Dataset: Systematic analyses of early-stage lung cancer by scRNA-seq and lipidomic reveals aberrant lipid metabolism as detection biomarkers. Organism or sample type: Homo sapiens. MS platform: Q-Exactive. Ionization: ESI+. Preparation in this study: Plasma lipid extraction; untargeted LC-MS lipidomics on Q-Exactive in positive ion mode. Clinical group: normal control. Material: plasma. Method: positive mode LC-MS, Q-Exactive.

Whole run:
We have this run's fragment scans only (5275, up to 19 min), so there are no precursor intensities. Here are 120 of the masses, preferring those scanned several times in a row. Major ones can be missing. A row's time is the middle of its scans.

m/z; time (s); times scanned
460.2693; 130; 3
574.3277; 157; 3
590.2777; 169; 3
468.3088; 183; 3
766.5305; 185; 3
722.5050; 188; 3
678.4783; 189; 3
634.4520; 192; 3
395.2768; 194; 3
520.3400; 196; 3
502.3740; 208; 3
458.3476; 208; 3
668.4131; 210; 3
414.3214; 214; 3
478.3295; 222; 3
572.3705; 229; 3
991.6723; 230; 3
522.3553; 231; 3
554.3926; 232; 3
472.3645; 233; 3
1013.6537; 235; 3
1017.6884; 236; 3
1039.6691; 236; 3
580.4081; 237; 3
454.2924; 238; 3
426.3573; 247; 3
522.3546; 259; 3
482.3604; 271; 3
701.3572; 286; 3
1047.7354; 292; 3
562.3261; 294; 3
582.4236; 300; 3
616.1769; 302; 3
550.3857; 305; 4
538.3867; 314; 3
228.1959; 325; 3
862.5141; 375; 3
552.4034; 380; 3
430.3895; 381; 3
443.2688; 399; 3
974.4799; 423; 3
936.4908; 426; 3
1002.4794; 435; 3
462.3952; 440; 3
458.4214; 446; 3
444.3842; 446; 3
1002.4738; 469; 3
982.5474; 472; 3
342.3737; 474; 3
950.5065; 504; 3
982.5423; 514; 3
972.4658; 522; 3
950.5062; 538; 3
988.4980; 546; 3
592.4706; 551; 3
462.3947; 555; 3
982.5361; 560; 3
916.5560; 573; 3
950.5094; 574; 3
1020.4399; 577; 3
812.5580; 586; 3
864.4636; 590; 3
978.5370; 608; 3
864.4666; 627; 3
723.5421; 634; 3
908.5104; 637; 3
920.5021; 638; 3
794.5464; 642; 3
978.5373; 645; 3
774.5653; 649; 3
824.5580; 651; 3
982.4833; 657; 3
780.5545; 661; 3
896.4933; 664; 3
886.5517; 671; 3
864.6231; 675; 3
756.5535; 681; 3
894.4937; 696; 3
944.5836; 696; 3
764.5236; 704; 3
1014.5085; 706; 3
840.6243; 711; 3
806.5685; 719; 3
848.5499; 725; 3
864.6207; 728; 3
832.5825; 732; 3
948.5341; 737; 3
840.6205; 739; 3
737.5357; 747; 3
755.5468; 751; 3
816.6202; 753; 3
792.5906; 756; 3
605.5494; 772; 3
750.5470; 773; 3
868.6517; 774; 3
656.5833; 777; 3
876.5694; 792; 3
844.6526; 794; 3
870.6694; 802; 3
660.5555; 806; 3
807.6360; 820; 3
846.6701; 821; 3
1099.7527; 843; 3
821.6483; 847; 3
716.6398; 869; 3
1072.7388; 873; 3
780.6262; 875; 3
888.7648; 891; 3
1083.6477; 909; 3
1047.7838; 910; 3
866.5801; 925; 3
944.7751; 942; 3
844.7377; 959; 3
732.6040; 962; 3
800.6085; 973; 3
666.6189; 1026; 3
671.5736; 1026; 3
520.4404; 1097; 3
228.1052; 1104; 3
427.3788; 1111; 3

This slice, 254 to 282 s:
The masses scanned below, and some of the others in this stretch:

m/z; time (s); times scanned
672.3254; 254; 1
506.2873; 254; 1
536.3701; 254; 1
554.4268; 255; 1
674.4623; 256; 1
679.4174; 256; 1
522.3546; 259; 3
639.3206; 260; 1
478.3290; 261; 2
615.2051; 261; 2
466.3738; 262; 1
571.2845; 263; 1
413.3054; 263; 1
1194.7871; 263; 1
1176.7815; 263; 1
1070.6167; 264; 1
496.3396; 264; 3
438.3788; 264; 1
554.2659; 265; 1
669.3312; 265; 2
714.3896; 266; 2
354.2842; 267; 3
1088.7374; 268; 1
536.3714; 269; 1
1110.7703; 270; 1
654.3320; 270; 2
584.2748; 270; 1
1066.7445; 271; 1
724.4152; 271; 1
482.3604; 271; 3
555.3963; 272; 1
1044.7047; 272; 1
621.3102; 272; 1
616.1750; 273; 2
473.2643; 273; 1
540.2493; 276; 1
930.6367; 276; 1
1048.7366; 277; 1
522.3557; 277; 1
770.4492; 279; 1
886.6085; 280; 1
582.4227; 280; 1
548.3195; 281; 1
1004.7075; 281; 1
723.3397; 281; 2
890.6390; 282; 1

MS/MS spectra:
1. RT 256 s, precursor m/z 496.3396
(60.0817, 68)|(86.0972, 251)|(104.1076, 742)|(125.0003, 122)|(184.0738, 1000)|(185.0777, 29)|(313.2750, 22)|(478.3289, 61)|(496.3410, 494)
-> [M+H]+ of LPC 16:0, C24H50NO7P (rule-based lipid annotation).
Peak assignments: 60.0817 = C3H10N+ | 86.0972 = C5H12N+ | 104.1076 = C5H14NO+ | 125.0003 = C2H6O4P+ | 184.0738 = C5H15NO4P+ | 478.3289 = C24H49NO6P+ (loss of H2O) | 496.3410 = C24H51NO7P+ precursor

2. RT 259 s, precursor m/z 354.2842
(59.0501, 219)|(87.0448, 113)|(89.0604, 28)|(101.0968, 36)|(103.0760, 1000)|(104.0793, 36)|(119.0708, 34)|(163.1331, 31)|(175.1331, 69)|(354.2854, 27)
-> Ion C17H40NO6+, likely [M+NH4]+ of C17H36O6; structure open. Class: Organooxygen compounds.
Candidates for C17H36O6 [M+NH4]+, with the chance of each: 42% CCCCOCCOCCOCOCCOCCOCCCC | 58% other
Peak assignments: 59.0501 = C3H7O+ | 87.0448 = C4H7O2+ | 103.0760 = C5H11O2+ | 175.1331 = C9H19O3+ | 354.2854 = C17H40NO6+ precursor

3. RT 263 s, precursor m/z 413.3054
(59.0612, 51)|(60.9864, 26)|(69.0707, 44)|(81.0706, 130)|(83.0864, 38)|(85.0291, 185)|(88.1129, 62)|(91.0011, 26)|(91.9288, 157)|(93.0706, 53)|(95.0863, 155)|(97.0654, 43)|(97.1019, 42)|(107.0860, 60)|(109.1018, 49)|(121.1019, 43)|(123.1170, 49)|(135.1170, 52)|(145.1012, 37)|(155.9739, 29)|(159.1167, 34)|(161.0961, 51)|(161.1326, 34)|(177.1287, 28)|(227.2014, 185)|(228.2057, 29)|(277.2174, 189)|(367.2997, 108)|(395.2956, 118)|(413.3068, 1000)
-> Ion formula probably C27H41O3+.
Candidates for C27H40O3 [M+H]+, with the chance of each: 7% CC(CCCC(C)C1CCC2C3=CCC4=CC(=O)CCC4(C)C3CCC21C)C(=O)O | 4% Calcipotriol, C=C1C(=CC=C2CCCC3(C)C2CCC3C(C)C=CC(O)C2CC2)CC(O)CC1O | 89% other
Peak assignments: 69.0707 = C5H9+ | 81.0706 = C6H9+ | 83.0864 = C6H11+ | 85.0291 = C4H5O2+ | 93.0706 = C7H9+ | 95.0863 = C7H11+ | 97.0654 = C6H9O+ | 97.1019 = C7H13+ | 107.0860 = C8H11+ | 109.1018 = C8H13+ | 121.1019 = C9H13+ | 123.1170 = C9H15+ | 135.1170 = C10H15+ | 145.1012 = C11H13+ | 159.1167 = C12H15+ | 161.0961 = C11H13O+ | 161.1326 = C12H17+ | 177.1287 = C12H17O+ | 227.2014 = C14H27O2+ (loss of C13H14O) | 277.2174 = C18H29O2+ (loss of C9H12O) | 367.2997 = C26H39O+ (loss of CH2O2) | 395.2956 = C27H39O2+ (loss of H2O) | 413.3068 = C27H41O3+ precursor

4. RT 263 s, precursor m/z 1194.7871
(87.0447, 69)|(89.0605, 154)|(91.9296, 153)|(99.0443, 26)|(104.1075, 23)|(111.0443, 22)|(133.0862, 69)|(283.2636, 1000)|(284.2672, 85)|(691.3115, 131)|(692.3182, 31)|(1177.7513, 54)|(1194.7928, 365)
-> By mass alone: 89.0605 C4H9O2+, 87.0447 C4H7O2+. Possible markers: 89.0605 (polyethylene glycol unit).

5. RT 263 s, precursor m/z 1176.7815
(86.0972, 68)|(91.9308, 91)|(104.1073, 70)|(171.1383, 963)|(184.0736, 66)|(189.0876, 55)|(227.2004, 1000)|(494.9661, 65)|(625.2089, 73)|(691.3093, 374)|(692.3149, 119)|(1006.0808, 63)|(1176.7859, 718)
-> By mass alone: 104.1073 C5H14NO+, 86.0972 C5H12N+.

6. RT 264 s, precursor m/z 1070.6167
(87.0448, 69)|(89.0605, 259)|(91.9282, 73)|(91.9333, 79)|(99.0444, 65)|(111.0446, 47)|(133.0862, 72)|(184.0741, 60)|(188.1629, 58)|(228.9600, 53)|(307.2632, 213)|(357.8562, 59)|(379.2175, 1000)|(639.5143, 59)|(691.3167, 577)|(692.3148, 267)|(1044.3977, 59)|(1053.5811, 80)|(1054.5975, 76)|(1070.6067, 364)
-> By mass alone: 89.0605 C4H9O2+, 87.0448 C4H7O2+. Possible markers: 89.0605 (polyethylene glycol unit).

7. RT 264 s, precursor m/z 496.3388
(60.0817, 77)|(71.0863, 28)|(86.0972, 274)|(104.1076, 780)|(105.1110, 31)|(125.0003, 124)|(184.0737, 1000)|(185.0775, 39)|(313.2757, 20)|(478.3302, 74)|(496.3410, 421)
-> Level 3: LPC 16:0 | C24H50NO7P | [M+H]+.
Peak assignments: 60.0817 = C3H10N+ | 86.0972 = C5H12N+ | 104.1076 = C5H14NO+ | 125.0003 = C2H6O4P+ | 184.0737 = C5H15NO4P+ | 478.3302 = C24H49NO6P+ (loss of H2O) | 496.3410 = C24H51NO7P+ precursor

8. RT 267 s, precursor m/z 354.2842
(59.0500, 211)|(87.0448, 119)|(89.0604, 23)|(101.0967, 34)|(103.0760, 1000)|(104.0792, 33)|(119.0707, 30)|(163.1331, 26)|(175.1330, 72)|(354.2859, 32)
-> Ion C17H40NO6+, likely [M+NH4]+ of C17H36O6; structure open. Class: Organooxygen compounds.
Candidates for C17H36O6 [M+NH4]+, with the chance of each: 42% CCCCOCCOCCOCOCCOCCOCCCC | 58% other
Peak assignments: 59.0500 = C3H7O+ | 87.0448 = C4H7O2+ | 103.0760 = C5H11O2+ | 175.1330 = C9H19O3+ | 354.2859 = C17H40NO6+ precursor

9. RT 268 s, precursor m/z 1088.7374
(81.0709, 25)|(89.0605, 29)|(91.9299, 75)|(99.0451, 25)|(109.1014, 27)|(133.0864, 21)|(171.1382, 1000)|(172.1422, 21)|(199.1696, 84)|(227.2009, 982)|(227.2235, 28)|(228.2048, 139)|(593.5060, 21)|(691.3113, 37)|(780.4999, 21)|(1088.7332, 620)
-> Ion formula probably C52H107NNaO20+. Another ion of the same compound would help confirm this.
Peak assignments: 171.1382 = C10H19O2+ | 199.1696 = C12H23O2+ | 227.2009 = C14H27O2+ | 1088.7332 = C52H107NNaO20+ precursor

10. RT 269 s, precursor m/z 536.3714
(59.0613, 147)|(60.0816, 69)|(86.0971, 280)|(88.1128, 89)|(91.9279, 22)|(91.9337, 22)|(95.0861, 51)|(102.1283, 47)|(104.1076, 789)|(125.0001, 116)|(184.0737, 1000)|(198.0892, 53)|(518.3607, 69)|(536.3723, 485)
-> LPC 19:1, C27H54NO7P, [M+H]+; lysophosphatidylcholine by its class-specific fragments.
Peak assignments: 60.0816 = C3H10N+ | 86.0971 = C5H12N+ | 88.1128 = C5H14N+ | 95.0861 = C7H11+ | 102.1283 = C6H16N+ | 104.1076 = C5H14NO+ | 125.0001 = C2H6O4P+ | 184.0737 = C5H15NO4P+ | 198.0892 = C6H17NO4P+ | 518.3607 = C27H53NO6P+ (loss of H2O) | 536.3723 = C27H55NO7P+ precursor

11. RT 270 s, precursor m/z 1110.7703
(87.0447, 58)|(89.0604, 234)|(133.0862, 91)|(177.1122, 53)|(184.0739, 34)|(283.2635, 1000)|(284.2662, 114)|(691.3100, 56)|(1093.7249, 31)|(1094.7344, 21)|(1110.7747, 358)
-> By mass alone: 89.0604 C4H9O2+, 87.0447 C4H7O2+. Possible markers: 89.0604 (polyethylene glycol unit).

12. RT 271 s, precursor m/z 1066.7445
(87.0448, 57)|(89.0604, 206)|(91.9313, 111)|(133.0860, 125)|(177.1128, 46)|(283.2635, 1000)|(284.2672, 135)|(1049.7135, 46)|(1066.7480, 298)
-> Ion C52H108NO20+, likely [M+NH4]+ of C52H104O20; structure open.
Candidates for C52H104O20 [M+NH4]+, with the chance of each: 20% CCCCCCCCCCCCCCCC(=O)OCCOCCOCCOCCOCCOCCOCCOCCOCCOCCOCCOCCOCCOCCOCCOCCOCCOCCO (in silico) | 80% other
Peak assignments: 87.0448 = C4H7O2+ | 89.0604 = C4H9O2+ | 133.0860 = C6H13O3+ | 177.1128 = C8H17O4+ | 283.2635 = C18H35O2+ | 1066.7480 = C52H108NO20+ precursor

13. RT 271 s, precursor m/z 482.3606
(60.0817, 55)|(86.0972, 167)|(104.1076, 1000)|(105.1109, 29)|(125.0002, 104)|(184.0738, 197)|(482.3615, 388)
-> Lipid LPC O-16:0 (C24H52NO6P, [M+H]+), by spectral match. (ether lysophosphatidylcholine).
Peak assignments: 60.0817 = C3H10N+ | 86.0972 = C5H12N+ | 104.1076 = C5H14NO+ | 125.0002 = C2H6O4P+ | 184.0738 = C5H15NO4P+ | 482.3615 = C24H53NO6P+ precursor

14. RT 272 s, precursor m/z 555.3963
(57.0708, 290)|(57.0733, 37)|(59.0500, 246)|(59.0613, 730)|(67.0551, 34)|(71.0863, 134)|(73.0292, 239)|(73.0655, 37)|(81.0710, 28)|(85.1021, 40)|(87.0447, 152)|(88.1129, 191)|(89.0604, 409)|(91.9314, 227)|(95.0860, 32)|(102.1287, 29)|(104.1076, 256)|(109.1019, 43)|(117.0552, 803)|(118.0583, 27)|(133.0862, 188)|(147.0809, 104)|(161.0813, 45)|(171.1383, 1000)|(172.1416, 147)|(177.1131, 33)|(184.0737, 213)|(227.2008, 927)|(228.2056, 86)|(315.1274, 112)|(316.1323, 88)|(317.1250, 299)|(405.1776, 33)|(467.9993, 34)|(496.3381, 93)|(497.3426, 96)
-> By mass alone: 117.0552 C5H9O3+, 104.1076 C5H14NO+, 89.0604 C4H9O2+, 88.1129 C5H14N+, 87.0447 C4H7O2+, 73.0292 C3H5O2+, 71.0863 C5H11+, 59.0613 C2H7N2+, 59.0500 C3H7O+, 57.0708 C4H9+. Possible markers: 104.1076 (choline), 89.0604 (polyethylene glycol unit).

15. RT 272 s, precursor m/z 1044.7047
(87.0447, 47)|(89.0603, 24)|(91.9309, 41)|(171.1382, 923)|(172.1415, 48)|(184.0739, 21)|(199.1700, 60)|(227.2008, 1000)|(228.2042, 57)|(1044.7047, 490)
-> Ion formula probably C50H103NNaO19+. Another ion of the same compound would help confirm this.
Peak assignments: 87.0447 = C4H7O2+ | 171.1382 = C10H19O2+ | 199.1700 = C12H23O2+ | 227.2008 = C14H27O2+ | 1044.7047 = C50H103NNaO19+ precursor

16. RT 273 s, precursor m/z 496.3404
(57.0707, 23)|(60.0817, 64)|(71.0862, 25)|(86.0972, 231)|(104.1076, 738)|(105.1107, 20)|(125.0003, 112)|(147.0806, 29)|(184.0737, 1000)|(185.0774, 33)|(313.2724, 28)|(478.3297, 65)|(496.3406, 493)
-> Lipid: LPC 16:0 (C24H50NO7P, [M+H]+).
Peak assignments: 60.0817 = C3H10N+ | 86.0972 = C5H12N+ | 104.1076 = C5H14NO+ | 125.0003 = C2H6O4P+ | 184.0737 = C5H15NO4P+ | 478.3297 = C24H49NO6P+ (loss of H2O) | 496.3406 = C24H51NO7P+ precursor

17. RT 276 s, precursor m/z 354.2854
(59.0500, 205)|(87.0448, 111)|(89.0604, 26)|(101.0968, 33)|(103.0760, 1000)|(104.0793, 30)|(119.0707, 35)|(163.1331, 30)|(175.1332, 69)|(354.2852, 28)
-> Ion C17H40NO6+, likely [M+NH4]+ of C17H36O6; structure open. Class: Organooxygen compounds.
Candidates for C17H36O6 [M+NH4]+, with the chance of each: 42% CCCCOCCOCCOCOCCOCCOCCCC | 58% other
Peak assignments: 59.0500 = C3H7O+ | 87.0448 = C4H7O2+ | 103.0760 = C5H11O2+ | 175.1332 = C9H19O3+ | 354.2852 = C17H40NO6+ precursor

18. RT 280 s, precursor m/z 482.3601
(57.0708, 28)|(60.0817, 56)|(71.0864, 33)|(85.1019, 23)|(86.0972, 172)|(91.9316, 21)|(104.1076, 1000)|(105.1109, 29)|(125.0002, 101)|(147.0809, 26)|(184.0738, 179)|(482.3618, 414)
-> Lipid LPC O-16:0 (C24H52NO6P, [M+H]+), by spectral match. Class: ether lysophosphatidylcholine.
Peak assignments: 57.0708 = C4H9+ | 60.0817 = C3H10N+ | 71.0864 = C5H11+ | 85.1019 = C6H13+ | 86.0972 = C5H12N+ | 104.1076 = C5H14NO+ | 125.0002 = C2H6O4P+ | 184.0738 = C5H15NO4P+ | 482.3618 = C24H53NO6P+ precursor

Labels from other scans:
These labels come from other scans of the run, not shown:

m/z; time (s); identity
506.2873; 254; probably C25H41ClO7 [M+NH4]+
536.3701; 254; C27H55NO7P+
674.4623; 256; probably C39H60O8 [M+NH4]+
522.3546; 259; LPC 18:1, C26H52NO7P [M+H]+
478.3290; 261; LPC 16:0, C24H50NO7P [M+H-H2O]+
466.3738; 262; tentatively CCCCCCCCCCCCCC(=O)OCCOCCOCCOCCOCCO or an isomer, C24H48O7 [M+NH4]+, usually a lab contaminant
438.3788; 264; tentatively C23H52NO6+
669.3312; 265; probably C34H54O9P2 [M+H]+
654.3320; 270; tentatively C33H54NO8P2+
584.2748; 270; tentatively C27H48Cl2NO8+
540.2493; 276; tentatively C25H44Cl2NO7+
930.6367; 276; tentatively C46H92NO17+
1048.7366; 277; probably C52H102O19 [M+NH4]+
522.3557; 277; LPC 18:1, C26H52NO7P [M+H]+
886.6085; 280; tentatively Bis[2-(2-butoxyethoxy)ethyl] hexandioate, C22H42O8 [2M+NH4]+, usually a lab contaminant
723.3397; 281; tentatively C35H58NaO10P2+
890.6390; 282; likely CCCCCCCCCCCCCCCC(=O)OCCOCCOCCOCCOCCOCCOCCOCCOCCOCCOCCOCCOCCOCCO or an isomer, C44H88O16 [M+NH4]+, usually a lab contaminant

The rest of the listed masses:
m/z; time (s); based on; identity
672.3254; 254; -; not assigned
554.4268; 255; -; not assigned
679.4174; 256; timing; probably [M+Na]+ of the molecule that gives 674.4623 (C39H60O8)
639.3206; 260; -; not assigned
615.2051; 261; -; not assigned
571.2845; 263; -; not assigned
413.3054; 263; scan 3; tentatively C27H41O3+
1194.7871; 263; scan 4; not assigned
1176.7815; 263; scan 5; not assigned
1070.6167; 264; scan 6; not assigned
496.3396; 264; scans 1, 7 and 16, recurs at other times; LPC 16:0, C24H50NO7P [M+H]+ (perhaps background, or a peak's tail)
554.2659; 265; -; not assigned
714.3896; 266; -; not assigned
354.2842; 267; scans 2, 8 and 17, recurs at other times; probably C17H36O6 [M+NH4]+ (perhaps background, or a peak's tail)
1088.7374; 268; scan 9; tentatively C52H107NNaO20+
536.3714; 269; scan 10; LPC 19:1, C27H54NO7P [M+H]+
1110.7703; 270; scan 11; not assigned
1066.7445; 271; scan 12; probably C52H104O20 [M+NH4]+
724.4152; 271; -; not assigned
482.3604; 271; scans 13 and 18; putatively LPC O-16:0, C24H52NO6P [M+H]+
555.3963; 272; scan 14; not assigned
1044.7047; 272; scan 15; tentatively C50H103NNaO19+
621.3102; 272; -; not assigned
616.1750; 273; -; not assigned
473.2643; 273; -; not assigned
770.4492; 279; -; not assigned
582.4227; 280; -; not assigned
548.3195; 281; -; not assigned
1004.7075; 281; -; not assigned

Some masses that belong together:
- At 256 s, 2 masses probably come from one molecule, C39H60O8: 674.4623 [M+NH4]+ and 679.4174 [M+Na]+.